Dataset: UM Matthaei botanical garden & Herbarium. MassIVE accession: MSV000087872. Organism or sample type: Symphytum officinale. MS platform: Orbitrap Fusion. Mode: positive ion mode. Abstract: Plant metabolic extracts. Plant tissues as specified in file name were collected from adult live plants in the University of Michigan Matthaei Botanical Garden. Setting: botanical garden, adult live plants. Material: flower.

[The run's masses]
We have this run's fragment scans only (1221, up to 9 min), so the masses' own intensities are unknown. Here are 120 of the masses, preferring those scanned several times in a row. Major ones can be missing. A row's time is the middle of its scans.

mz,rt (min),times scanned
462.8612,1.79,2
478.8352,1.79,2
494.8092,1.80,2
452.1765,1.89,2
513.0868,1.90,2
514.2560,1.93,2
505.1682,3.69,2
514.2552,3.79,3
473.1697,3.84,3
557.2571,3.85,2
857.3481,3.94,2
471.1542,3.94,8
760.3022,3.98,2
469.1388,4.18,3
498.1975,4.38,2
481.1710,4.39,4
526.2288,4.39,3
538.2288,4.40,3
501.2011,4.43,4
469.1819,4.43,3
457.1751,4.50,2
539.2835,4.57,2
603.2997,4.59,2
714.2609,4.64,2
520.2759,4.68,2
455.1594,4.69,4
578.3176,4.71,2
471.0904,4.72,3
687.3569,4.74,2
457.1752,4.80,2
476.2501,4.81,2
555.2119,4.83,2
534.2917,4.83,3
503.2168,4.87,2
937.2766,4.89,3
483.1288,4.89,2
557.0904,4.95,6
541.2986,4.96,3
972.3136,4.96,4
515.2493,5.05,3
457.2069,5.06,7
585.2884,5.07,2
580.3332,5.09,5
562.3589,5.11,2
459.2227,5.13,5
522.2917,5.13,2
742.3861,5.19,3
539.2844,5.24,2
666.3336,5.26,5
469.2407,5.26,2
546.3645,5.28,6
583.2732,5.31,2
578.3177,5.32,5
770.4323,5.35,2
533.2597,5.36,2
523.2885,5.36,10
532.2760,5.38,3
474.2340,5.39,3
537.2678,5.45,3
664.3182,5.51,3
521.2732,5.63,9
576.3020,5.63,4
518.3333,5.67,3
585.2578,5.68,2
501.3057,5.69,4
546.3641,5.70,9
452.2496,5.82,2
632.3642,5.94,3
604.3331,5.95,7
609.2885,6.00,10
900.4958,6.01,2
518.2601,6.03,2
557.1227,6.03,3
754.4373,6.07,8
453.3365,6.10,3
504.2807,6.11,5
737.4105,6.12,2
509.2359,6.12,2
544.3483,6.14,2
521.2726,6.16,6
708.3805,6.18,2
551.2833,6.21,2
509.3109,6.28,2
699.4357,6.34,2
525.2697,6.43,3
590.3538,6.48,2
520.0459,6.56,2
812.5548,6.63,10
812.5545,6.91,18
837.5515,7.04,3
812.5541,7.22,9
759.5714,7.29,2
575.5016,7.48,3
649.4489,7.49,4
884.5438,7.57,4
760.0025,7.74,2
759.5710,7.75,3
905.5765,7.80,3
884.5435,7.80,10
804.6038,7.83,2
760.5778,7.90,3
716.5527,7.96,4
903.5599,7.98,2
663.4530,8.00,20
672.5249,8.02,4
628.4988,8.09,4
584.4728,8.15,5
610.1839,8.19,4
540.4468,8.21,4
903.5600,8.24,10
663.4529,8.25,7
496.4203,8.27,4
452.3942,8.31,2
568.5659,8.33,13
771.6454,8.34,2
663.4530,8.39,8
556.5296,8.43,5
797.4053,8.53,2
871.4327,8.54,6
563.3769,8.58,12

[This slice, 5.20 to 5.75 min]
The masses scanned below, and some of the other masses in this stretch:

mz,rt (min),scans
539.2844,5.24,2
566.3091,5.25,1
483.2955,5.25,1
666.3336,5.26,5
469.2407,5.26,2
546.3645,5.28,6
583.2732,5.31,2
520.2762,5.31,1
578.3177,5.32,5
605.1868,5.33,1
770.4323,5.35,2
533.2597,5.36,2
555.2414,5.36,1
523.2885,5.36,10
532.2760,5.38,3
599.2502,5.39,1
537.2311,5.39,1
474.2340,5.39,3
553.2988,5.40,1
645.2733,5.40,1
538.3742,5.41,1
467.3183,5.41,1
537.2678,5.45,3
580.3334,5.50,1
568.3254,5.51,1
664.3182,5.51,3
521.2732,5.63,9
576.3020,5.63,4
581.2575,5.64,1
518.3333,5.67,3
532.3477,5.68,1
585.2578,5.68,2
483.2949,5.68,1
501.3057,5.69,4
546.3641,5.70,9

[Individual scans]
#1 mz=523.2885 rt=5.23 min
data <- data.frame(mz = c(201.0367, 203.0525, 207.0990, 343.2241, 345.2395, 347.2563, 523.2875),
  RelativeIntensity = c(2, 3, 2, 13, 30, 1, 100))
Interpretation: Likely formula C26H44O9 ([M+Na]+, ion C26H44NaO9+).
Annotated peaks:
- 523.2875 C26H44NaO9+ (precursor)
- 345.2395 C20H34NaO3+
- 343.2241 C20H32NaO3+
- 207.0990 C10H16NaO3+
- 203.0525 C6H12NaO6+
- 201.0367 C6H10NaO6+

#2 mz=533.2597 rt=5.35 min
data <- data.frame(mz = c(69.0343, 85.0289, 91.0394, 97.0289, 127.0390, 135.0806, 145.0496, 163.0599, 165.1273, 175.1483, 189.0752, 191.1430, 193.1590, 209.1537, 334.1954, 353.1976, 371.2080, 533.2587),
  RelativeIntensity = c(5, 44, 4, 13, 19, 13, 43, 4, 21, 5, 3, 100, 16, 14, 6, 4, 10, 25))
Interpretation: Composition C25H41O12+; not identified further.
Annotated peaks:
- 533.2587 C25H41O12+ (precursor)
- 371.2080 C19H31O7+
- 209.1537 C13H21O2+
- 193.1590 C13H21O+
- 191.1430 C13H19O+
- 175.1483 C13H19+
- 165.1273 C11H17O+
- 145.0496 C6H9O4+
- 135.0806 C9H11O+
- 127.0390 C6H7O3+
- 97.0289 C5H5O2+
- 91.0394 C3H7O3+
- 85.0289 C4H5O2+
- 69.0343 C4H5O+

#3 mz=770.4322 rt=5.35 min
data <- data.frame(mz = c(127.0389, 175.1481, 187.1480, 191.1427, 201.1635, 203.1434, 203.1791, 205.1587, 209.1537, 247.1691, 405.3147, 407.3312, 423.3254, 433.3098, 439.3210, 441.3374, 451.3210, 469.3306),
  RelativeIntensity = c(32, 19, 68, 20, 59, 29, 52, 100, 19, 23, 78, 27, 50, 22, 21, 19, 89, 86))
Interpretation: Likely formula C39H60O14 ([M+NH4]+, ion C39H64NO14+).
Annotated peaks:
- 469.3306 C30H45O4+
- 451.3210 C30H43O3+
- 441.3374 C29H45O3+
- 439.3210 C29H43O3+
- 423.3254 C29H43O2+
- 407.3312 C29H43O+
- 405.3147 C29H41O+
- 247.1691 C16H23O2+
- 209.1537 C13H21O2+
- 205.1587 C14H21O+
- 203.1791 C15H23+
- 203.1434 C14H19O+
- 201.1635 C15H21+
- 191.1427 C13H19O+
- 187.1480 C14H19+
- 175.1481 C13H19+
- 127.0389 C6H7O3+

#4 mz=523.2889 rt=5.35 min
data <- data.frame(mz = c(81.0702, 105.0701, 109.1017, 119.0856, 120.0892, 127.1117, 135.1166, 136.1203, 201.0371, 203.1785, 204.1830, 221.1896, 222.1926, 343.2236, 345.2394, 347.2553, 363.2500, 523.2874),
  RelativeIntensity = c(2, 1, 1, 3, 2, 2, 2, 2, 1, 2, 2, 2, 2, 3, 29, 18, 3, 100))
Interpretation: Likely formula C26H44O9 ([M+Na]+, ion C26H44NaO9+).
Annotated peaks:
- 523.2874 C26H44NaO9+ (precursor)
- 363.2500 C20H36NaO4+
- 347.2553 C20H36NaO3+
- 345.2394 C20H34NaO3+
- 343.2236 C20H32NaO3+
- 221.1896 C15H25O+
- 135.1166 C10H15+
- 127.1117 C8H15O+
- 119.0856 C9H11+
- 109.1017 C8H13+
- 105.0701 C8H9+
- 81.0702 C6H9+

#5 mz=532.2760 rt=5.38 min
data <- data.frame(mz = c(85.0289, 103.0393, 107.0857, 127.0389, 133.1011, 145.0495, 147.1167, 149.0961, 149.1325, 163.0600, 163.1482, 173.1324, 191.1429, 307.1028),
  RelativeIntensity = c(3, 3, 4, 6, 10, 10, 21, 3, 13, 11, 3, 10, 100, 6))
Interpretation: Likely formula C25H38O11 ([M+NH4]+, ion C25H42NO11+).
Ranked candidates for C25H38O11 [M+NH4]+:
- CC1=CC(=O)CC(C)(C)C1C=CC(C)OC1OC(CO)C(O)C(OC(=O)CC(C)(O)CC(=O)O)C1O (in silico): 0.13
- CC1=CC(=O)CC(C)(C)C1C=CC(C)OC1OC(COC(=O)CC(C)(O)CC(=O)O)C(O)C(O)C1O (in silico): 0.07
- something else: 0.80
Annotated peaks:
- 307.1028 C12H19O9+
- 191.1429 C13H19O+
- 173.1324 C13H17+
- 163.0600 C6H11O5+
- 149.1325 C11H17+
- 147.1167 C11H15+
- 145.0495 C6H9O4+
- 133.1011 C10H13+
- 127.0389 C6H7O3+

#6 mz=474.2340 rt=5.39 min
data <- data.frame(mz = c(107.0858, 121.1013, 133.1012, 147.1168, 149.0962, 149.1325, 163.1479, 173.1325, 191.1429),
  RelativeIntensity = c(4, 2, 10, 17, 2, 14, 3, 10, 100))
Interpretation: Likely formula C22H32O10 ([M+NH4]+, ion C22H36NO10+).
Annotated peaks:
- 191.1429 C13H19O+
- 173.1325 C13H17+
- 149.1325 C11H17+
- 147.1168 C11H15+
- 133.1012 C10H13+

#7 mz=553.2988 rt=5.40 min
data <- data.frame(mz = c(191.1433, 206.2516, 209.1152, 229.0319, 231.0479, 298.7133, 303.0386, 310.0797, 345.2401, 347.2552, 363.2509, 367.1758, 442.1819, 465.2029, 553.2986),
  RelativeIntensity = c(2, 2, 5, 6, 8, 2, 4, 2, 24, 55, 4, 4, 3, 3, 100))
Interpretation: Tentative composition C27H46NaO10+.
Annotated peaks:
- 553.2986 C27H46NaO10+ (precursor)
- 367.1758 C19H27O7+
- 363.2509 C20H36NaO4+
- 347.2552 C20H36NaO3+
- 345.2401 C20H34NaO3+
- 231.0479 C7H12NaO7+
- 229.0319 C7H10NaO7+
- 209.1152 C10H18NaO3+
- 191.1433 C13H19O+

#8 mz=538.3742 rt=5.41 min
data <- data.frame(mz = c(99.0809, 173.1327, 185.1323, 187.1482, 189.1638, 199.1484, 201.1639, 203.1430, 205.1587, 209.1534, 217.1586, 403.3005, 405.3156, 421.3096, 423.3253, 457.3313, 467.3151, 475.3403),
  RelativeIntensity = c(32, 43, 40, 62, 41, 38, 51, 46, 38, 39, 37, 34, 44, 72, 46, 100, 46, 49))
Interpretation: Likely formula C30H48O7 ([M+NH4]+, ion C30H52NO7+).
Annotated peaks:
- 475.3403 C29H47O5+ (loss of CH5NO2)
- 467.3151 C30H43O4+
- 457.3313 C29H45O4+
- 423.3253 C29H43O2+
- 421.3096 C29H41O2+
- 405.3156 C29H41O+
- 403.3005 C29H39O+
- 217.1586 C15H21O+
- 209.1534 C13H21O2+
- 205.1587 C14H21O+
- 203.1430 C14H19O+
- 201.1639 C15H21+
- 199.1484 C15H19+
- 189.1638 C14H21+
- 187.1482 C14H19+
- 185.1323 C14H17+
- 173.1327 C13H17+
- 99.0809 C6H11O+

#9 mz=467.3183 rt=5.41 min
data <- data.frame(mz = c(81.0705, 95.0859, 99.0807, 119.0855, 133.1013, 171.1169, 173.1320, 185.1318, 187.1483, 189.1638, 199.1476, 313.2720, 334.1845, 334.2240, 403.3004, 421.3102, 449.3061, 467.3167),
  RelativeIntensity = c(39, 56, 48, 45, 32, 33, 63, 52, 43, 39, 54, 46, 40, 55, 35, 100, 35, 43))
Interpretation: Composition C30H43O4+; not identified further.
Annotated peaks:
- 467.3167 C30H43O4+ (precursor)
- 449.3061 C30H41O3+ (loss of H2O)
- 421.3102 C29H41O2+ (loss of CH2O2)
- 403.3004 C29H39O+ (loss of CH2O2 + H2O)
- 199.1476 C15H19+
- 189.1638 C14H21+
- 187.1483 C14H19+
- 185.1318 C14H17+
- 173.1320 C13H17+
- 171.1169 C13H15+
- 133.1013 C10H13+
- 119.0855 C9H11+
- 99.0807 C6H11O+
- 95.0859 C7H11+
- 81.0705 C6H9+

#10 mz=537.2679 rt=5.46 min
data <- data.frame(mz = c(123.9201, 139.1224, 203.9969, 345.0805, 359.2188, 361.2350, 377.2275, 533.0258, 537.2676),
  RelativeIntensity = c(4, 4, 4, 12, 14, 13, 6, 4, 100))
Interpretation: Tentative composition C26H42NaO10+.
Annotated peaks:
- 537.2676 C26H42NaO10+ (precursor)
- 361.2350 C20H34NaO4+
- 359.2188 C20H32NaO4+

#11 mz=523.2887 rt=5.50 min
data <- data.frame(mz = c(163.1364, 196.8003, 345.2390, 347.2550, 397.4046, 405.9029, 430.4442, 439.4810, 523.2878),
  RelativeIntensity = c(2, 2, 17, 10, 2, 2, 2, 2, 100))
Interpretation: Likely formula C26H44O9 ([M+Na]+, ion C26H44NaO9+). A better scan would help confirm this.
Annotated peaks:
- 523.2878 C26H44NaO9+ (precursor)
- 347.2550 C20H36NaO3+
- 345.2390 C20H34NaO3+

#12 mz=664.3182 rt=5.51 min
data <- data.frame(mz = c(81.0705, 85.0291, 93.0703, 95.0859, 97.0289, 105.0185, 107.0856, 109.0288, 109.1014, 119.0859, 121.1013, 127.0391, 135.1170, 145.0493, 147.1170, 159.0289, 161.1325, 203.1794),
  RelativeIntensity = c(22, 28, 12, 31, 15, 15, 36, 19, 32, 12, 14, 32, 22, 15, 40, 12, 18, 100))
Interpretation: Likely formula C30H46O15 ([M+NH4]+, ion C30H50NO15+).
Annotated peaks:
- 203.1794 C15H23+
- 161.1325 C12H17+
- 159.0289 C6H7O5+
- 147.1170 C11H15+
- 145.0493 C6H9O4+
- 135.1170 C10H15+
- 127.0391 C6H7O3+
- 121.1013 C9H13+
- 119.0859 C9H11+
- 109.1014 C8H13+
- 109.0288 C6H5O2+
- 107.0856 C8H11+
- 105.0185 C3H5O4+
- 97.0289 C5H5O2+
- 95.0859 C7H11+
- 93.0703 C7H9+
- 85.0291 C4H5O2+
- 81.0705 C6H9+

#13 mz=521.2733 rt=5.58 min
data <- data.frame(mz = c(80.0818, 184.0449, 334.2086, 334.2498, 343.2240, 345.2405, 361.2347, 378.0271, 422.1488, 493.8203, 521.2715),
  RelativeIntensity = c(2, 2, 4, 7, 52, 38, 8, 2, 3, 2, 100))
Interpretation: Tentative composition C26H42NaO9+.
Annotated peaks:
- 521.2715 C26H42NaO9+ (precursor)
- 361.2347 C20H34NaO4+
- 345.2405 C20H34NaO3+
- 343.2240 C20H32NaO3+

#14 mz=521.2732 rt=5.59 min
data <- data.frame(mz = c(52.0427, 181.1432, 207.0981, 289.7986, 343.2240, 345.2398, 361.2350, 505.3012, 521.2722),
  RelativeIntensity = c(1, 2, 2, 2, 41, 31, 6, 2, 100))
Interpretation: Tentative composition C26H42NaO9+.
Annotated peaks:
- 521.2722 C26H42NaO9+ (precursor)
- 361.2350 C20H34NaO4+
- 345.2398 C20H34NaO3+
- 343.2240 C20H32NaO3+

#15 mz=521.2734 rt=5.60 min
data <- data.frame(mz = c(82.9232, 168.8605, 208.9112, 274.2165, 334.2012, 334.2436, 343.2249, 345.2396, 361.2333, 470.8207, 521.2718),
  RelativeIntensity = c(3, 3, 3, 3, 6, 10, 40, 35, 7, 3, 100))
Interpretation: Likely formula C26H42O9 ([M+Na]+, ion C26H42NaO9+). A better scan would help confirm this.
Annotated peaks:
- 521.2718 C26H42NaO9+ (precursor)
- 345.2396 C20H34NaO3+
- 343.2249 C20H32NaO3+

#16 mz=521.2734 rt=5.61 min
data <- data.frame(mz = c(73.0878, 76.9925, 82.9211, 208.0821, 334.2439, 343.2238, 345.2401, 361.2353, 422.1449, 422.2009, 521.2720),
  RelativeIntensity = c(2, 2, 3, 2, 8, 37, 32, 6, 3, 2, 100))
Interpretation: Tentative composition C26H42NaO9+.
Annotated peaks:
- 521.2720 C26H42NaO9+ (precursor)
- 361.2353 C20H34NaO4+
- 345.2401 C20H34NaO3+
- 343.2238 C20H32NaO3+

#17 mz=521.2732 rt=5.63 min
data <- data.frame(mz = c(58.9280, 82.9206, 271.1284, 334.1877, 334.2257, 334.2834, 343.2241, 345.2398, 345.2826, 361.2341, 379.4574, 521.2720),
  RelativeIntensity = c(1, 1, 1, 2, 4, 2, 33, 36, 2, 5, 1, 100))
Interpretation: Tentative composition C26H42NaO9+.
Annotated peaks:
- 521.2720 C26H42NaO9+ (precursor)
- 361.2341 C20H34NaO4+
- 345.2398 C20H34NaO3+
- 343.2241 C20H32NaO3+

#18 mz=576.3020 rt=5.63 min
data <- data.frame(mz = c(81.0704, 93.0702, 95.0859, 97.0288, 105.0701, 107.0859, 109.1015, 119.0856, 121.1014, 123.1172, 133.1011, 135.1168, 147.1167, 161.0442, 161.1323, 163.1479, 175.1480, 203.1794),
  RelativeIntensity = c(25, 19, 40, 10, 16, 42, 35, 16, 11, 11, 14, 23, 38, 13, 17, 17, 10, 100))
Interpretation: Likely formula C27H42O12 ([M+NH4]+, ion C27H46NO12+).
Annotated peaks:
- 203.1794 C15H23+
- 175.1480 C13H19+
- 163.1479 C12H19+
- 161.1323 C12H17+
- 161.0442 C6H9O5+
- 147.1167 C11H15+
- 135.1168 C10H15+
- 133.1011 C10H13+
- 123.1172 C9H15+
- 121.1014 C9H13+
- 119.0856 C9H11+
- 109.1015 C8H13+
- 107.0859 C8H11+
- 105.0701 C8H9+
- 97.0288 C5H5O2+
- 95.0859 C7H11+
- 93.0702 C7H9+
- 81.0704 C6H9+

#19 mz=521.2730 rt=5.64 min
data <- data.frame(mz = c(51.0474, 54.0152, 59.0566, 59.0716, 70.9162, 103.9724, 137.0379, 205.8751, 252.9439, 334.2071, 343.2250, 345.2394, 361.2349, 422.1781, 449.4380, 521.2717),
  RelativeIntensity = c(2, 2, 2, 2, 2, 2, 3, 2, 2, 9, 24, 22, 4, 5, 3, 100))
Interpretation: Likely formula C26H42O9 ([M+Na]+, ion C26H42NaO9+). A better scan would help confirm this.
Annotated peaks:
- 521.2717 C26H42NaO9+ (precursor)
- 361.2349 C20H34NaO4+
- 345.2394 C20H34NaO3+
- 343.2250 C20H32NaO3+

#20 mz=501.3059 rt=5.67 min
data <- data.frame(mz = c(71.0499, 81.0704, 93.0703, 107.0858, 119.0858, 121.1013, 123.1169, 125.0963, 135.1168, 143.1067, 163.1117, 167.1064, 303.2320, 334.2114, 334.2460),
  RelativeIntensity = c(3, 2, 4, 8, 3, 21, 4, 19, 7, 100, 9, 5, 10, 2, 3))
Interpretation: Likely formula C26H44O9 ([M+H]+, ion C26H45O9+).
Annotated peaks:
- 303.2320 C20H31O2+
- 167.1064 C10H15O2+
- 163.1117 C11H15O+
- 143.1067 C8H15O2+
- 135.1168 C10H15+
- 125.0963 C8H13O+
- 121.1013 C9H13+
- 107.0858 C8H11+
- 93.0703 C7H9+

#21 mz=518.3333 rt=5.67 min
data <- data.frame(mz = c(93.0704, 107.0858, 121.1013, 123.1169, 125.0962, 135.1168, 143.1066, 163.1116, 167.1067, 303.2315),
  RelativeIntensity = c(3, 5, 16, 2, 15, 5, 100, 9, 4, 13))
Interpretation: Elutes with scan 20, and together they fit one molecule, C26H44O9, as [M+H]+ there and [M+NH4]+ here. So this ion is probably C26H48NO9+.
Annotated peaks:
- 167.1067 C10H15O2+
- 163.1116 C11H15O+
- 143.1066 C8H15O2+
- 135.1168 C10H15+
- 125.0962 C8H13O+
- 121.1013 C9H13+
- 107.0858 C8H11+

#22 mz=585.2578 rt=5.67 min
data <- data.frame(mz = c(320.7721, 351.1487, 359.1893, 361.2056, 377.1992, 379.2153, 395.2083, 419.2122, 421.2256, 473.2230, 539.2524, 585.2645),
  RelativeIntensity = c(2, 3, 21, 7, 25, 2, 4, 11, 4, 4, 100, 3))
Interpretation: Tentative composition C28H41O13+. This ion alone may not settle the call.

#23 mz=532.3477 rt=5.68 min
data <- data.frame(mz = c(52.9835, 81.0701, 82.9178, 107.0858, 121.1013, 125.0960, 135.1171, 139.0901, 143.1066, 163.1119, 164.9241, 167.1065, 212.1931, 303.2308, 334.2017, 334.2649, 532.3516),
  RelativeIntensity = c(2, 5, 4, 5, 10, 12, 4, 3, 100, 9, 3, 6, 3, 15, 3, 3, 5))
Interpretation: By mass alone: 163.1119 C11H15O+, 121.1013 C9H13+. No confident formula. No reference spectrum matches.

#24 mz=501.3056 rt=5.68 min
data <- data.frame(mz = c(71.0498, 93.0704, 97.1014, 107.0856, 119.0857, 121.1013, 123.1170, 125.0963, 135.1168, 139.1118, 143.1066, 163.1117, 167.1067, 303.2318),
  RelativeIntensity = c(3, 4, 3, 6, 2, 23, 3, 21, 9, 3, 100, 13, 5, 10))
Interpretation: Likely formula C26H44O9 ([M+H]+, ion C26H45O9+).
Annotated peaks:
- 303.2318 C20H31O2+
- 167.1067 C10H15O2+
- 163.1117 C11H15O+
- 143.1066 C8H15O2+
- 135.1168 C10H15+
- 125.0963 C8H13O+
- 121.1013 C9H13+
- 107.0856 C8H11+
- 93.0704 C7H9+

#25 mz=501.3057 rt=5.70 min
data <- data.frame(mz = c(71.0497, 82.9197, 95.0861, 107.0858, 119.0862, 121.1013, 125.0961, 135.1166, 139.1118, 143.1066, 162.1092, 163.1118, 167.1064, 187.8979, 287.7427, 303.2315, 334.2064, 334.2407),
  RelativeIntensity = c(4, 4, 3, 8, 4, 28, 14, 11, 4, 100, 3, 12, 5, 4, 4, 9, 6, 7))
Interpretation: Likely formula C26H44O9 ([M+H]+, ion C26H45O9+).
Annotated peaks:
- 303.2315 C20H31O2+
- 167.1064 C10H15O2+
- 163.1118 C11H15O+
- 143.1066 C8H15O2+
- 139.1118 C9H15O+
- 135.1166 C10H15+
- 125.0961 C8H13O+
- 121.1013 C9H13+
- 107.0858 C8H11+

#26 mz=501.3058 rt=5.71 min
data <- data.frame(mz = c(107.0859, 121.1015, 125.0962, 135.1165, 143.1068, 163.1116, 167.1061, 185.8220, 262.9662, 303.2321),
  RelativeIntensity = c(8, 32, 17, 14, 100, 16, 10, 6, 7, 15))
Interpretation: Likely formula C26H44O9 ([M+H]+, ion C26H45O9+).
Annotated peaks:
- 303.2321 C20H31O2+
- 167.1061 C10H15O2+
- 163.1116 C11H15O+
- 143.1068 C8H15O2+
- 135.1165 C10H15+
- 125.0962 C8H13O+
- 121.1015 C9H13+
- 107.0859 C8H11+

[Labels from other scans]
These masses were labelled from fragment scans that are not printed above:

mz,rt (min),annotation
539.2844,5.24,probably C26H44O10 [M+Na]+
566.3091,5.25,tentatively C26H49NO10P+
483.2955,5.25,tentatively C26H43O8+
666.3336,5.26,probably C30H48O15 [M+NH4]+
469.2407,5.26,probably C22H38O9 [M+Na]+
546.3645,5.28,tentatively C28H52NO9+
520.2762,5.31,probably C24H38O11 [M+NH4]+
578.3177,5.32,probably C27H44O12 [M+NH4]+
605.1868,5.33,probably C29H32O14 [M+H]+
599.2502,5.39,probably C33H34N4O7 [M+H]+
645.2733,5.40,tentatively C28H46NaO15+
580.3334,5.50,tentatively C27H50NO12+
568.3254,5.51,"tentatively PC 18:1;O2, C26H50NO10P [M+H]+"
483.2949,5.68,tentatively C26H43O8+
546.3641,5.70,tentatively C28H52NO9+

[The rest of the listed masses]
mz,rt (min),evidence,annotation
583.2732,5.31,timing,probably [M+Na]+ of the molecule that gives 578.3177 (C27H44O12)
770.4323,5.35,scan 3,probably C39H60O14 [M+NH4]+
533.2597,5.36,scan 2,C25H41O12+
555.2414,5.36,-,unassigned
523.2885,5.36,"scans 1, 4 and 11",probably C26H44O9 [M+Na]+
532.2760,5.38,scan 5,probably C25H38O11 [M+NH4]+
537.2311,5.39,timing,probably [M+Na]+ of the molecule that gives 532.2760 (C25H38O11)
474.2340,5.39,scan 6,probably C22H32O10 [M+NH4]+
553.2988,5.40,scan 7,tentatively C27H46NaO10+
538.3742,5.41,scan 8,probably C30H48O7 [M+NH4]+
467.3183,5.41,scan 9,C30H43O4+
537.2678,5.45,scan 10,tentatively C26H42NaO10+
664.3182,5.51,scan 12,probably C30H46O15 [M+NH4]+
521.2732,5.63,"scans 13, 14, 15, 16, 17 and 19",probably C26H42O9 [M+Na]+
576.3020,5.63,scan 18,probably C27H42O12 [M+NH4]+
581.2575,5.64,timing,probably [M+Na]+ of the molecule that gives 576.3020 (C27H42O12)
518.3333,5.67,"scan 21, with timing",probably [M+NH4]+ of the molecule that gives 501.3057 (C26H44O9)
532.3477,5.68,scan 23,unassigned
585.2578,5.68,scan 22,tentatively C28H41O13+
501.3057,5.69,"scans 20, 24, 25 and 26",probably C26H44O9 [M+H]+

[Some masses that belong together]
- At 5.32 min, 2 masses probably come from one molecule, C27H44O12: 578.3177 [M+NH4]+ and 583.2732 [M+Na]+.
- At 5.38 min, 2 masses probably come from one molecule, C25H38O11: 532.2760 [M+NH4]+ and 537.2311 [M+Na]+.
- At 5.63 min, 2 masses probably come from one molecule, C27H42O12: 576.3020 [M+NH4]+ and 581.2575 [M+Na]+.
- At 5.69 min, 2 masses probably come from one molecule, C26H44O9: 501.3057 [M+H]+ and 518.3333 [M+NH4]+.